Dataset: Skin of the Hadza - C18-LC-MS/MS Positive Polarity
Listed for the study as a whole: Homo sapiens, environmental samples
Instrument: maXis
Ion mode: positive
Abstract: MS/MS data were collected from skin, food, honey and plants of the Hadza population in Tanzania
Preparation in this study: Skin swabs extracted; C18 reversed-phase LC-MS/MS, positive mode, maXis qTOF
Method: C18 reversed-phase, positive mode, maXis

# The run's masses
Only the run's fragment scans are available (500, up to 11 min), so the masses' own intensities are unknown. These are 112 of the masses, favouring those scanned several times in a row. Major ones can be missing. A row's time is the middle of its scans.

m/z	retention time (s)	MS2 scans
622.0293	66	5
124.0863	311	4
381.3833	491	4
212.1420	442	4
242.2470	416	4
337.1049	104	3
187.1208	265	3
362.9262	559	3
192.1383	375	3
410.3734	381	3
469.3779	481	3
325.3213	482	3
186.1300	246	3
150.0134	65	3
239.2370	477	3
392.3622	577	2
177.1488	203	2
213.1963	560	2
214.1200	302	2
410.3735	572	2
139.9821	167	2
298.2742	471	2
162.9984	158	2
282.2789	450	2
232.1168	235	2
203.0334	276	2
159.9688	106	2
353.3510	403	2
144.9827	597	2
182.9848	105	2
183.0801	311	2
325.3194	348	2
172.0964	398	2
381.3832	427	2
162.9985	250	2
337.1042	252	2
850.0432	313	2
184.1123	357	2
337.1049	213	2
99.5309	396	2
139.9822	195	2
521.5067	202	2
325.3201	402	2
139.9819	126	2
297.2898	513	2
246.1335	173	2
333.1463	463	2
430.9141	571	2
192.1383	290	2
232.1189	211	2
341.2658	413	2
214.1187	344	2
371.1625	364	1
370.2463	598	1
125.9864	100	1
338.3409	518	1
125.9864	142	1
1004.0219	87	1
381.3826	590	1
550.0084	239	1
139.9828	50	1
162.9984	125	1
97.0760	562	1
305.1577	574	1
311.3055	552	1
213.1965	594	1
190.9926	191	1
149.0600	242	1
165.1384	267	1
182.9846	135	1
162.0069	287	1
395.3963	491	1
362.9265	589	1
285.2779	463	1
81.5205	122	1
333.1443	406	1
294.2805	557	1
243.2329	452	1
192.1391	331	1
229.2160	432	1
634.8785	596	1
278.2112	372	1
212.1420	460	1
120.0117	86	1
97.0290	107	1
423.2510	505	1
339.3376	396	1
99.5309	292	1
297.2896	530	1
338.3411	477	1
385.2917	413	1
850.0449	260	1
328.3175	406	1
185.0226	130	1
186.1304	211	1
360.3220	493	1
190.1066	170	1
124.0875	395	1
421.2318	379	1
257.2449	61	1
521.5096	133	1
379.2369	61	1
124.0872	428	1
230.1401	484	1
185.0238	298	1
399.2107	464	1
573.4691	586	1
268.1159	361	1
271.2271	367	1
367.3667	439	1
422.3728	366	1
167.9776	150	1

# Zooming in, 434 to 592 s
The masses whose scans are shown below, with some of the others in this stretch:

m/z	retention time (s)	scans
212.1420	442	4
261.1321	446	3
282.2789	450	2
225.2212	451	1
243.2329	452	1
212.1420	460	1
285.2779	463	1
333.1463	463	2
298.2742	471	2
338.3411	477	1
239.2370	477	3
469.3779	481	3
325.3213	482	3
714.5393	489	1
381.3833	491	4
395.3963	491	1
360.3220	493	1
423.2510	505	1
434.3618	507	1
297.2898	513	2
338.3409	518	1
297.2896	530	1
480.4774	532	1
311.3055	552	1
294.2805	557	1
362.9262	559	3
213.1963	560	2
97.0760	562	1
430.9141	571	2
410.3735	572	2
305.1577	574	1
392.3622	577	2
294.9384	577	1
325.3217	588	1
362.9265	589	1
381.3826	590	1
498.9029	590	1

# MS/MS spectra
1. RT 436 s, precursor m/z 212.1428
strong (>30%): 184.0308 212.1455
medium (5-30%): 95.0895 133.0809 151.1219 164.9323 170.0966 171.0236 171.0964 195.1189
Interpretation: Best ion formula, uncertain: C15H18N+. A better scan would help confirm this.

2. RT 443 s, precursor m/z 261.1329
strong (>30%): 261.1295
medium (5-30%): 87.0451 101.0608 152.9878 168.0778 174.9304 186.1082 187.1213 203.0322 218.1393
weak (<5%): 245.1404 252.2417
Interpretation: Ranked ion formulas (unconfirmed): C12H21O6+ 0.17. Small ions: 87.0451 C4H7O2+.

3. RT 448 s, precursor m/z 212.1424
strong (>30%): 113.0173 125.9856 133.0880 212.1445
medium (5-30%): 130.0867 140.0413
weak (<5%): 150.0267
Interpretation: Best ion formula, uncertain: C15H18N+. A better scan would help confirm this.

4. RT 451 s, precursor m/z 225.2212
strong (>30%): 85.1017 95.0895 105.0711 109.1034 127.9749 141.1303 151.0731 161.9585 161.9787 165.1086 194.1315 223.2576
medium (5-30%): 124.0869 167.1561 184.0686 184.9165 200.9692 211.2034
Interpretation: Best ion formula, uncertain: C15H29O+. A better scan would help confirm this. Much of the strong signal is not assigned to this ion.

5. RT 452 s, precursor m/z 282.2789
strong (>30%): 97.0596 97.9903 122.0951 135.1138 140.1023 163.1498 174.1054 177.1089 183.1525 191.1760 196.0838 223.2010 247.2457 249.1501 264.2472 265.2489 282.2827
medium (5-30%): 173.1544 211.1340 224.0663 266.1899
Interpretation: Ion formula C18H36NO+; adduct and structure open. A better scan would help confirm this.

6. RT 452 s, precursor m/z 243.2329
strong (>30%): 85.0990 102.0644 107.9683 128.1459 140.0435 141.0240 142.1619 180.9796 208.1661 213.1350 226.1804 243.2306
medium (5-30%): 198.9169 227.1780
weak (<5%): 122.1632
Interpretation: Best ion formula, uncertain: C15H31O2+. A better scan would help confirm this. Much of the strong signal is not assigned to this ion.

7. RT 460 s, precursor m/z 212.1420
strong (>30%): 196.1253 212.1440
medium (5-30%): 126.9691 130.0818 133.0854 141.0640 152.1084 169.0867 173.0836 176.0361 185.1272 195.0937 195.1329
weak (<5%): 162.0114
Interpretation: Best ion formula, uncertain: C15H18N+. A better scan would help confirm this. Much of the strong signal is not assigned to this ion.

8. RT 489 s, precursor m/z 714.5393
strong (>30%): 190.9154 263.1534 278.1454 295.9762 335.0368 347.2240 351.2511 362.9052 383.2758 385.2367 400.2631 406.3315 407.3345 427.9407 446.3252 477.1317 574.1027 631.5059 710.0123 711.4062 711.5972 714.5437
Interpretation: Ranked ion formulas (unconfirmed): C40H77NO7P+ 0.10.

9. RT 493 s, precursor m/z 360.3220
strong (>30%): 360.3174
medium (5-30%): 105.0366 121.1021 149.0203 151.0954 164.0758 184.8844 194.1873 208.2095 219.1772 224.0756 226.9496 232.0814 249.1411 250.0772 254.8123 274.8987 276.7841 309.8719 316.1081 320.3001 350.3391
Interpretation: Small ions: 121.1021 C9H13+.

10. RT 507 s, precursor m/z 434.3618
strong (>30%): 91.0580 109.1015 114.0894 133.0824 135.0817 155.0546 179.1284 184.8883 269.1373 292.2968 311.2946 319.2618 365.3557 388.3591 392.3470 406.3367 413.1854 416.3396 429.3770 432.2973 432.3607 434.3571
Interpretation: Small ions: 135.0817 C9H11O+, 109.1015 C8H13+.

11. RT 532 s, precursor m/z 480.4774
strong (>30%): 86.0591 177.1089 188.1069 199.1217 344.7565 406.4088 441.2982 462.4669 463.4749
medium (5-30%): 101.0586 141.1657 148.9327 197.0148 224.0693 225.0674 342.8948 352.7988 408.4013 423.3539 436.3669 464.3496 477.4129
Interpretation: Losses from the precursor: H2O to 462.4669. Small ions: 86.0591 C4H8NO+.

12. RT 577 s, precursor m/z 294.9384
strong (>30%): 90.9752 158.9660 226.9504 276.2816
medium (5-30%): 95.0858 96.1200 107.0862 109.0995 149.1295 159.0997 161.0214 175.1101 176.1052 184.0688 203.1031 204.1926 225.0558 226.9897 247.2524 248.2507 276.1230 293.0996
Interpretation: No annotation.

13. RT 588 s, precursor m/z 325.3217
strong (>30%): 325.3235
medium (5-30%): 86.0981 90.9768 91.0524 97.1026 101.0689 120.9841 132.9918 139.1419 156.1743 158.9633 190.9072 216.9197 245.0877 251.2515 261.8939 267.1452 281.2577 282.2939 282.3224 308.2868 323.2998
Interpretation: Small ions: 156.1743 C10H22N+, 97.1026 C7H13+, 86.0981 C5H12N+. Often a marker: 86.0981 (leucine or isoleucine immonium); isomers are possible.

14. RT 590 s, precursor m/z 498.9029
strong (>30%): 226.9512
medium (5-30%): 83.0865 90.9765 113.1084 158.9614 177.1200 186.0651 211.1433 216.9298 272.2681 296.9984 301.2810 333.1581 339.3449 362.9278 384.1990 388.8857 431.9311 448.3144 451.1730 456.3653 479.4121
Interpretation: Small ions: 113.1084 C6H13N2+, 83.0865 C6H11+.

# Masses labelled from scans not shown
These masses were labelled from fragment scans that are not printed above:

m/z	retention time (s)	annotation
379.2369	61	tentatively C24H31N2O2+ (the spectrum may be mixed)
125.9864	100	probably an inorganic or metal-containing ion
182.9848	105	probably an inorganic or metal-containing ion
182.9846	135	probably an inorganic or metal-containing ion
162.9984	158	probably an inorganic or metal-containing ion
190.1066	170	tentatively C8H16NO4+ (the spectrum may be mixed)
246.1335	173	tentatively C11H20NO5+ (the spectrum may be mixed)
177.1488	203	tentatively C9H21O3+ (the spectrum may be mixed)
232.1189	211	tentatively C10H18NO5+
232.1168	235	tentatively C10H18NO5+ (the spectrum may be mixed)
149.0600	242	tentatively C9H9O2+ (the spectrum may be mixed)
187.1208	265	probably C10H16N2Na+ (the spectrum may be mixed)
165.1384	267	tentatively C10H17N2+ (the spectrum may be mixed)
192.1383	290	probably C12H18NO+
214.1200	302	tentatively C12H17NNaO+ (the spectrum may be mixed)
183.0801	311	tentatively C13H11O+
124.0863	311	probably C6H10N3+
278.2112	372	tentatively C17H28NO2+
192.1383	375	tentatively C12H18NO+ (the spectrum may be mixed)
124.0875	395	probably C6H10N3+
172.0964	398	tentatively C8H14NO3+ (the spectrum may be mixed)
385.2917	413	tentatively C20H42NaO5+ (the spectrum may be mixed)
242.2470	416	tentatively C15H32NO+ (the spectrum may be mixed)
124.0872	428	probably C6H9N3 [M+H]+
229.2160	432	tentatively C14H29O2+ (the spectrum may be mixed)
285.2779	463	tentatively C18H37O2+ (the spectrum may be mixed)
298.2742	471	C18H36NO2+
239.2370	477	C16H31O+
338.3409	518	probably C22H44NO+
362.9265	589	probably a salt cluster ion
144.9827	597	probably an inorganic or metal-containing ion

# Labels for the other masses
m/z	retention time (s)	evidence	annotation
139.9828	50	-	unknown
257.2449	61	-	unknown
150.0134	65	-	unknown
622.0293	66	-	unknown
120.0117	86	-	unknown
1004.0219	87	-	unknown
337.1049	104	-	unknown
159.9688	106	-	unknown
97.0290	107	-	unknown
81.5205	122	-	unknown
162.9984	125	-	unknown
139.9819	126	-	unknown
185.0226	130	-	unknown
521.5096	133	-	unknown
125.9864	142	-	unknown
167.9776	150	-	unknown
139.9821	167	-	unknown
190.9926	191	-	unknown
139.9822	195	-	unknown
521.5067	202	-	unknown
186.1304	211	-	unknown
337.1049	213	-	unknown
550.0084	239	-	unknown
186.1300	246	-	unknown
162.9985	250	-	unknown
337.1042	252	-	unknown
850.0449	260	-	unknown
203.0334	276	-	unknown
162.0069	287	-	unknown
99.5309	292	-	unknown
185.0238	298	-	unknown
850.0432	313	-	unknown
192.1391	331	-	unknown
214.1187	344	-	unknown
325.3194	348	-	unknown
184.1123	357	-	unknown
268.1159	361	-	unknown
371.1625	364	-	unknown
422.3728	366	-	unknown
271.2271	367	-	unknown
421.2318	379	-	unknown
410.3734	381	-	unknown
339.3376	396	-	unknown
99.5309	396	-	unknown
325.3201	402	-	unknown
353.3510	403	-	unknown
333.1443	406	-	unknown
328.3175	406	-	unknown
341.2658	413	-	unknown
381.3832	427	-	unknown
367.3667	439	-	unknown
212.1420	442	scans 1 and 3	tentatively C15H18N+
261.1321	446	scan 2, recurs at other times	unknown (perhaps background, or a peak's tail)
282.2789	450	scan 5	probably C18H36NO+
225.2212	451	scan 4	tentatively C15H29O+ (the spectrum may be mixed)
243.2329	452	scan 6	tentatively C15H31O2+ (the spectrum may be mixed)
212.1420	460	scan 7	tentatively C15H18N+ (the spectrum may be mixed)
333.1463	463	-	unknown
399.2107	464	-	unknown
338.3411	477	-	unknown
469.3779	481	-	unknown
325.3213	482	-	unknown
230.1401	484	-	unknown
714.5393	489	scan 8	unknown
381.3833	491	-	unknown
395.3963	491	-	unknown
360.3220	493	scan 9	unknown
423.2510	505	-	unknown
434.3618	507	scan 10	unknown
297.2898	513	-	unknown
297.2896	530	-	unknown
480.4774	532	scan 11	unknown
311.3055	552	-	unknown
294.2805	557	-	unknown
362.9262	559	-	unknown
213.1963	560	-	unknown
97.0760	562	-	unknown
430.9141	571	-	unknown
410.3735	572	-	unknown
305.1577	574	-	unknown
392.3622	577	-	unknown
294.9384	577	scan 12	unknown
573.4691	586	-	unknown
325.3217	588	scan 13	unknown
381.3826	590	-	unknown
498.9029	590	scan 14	unknown
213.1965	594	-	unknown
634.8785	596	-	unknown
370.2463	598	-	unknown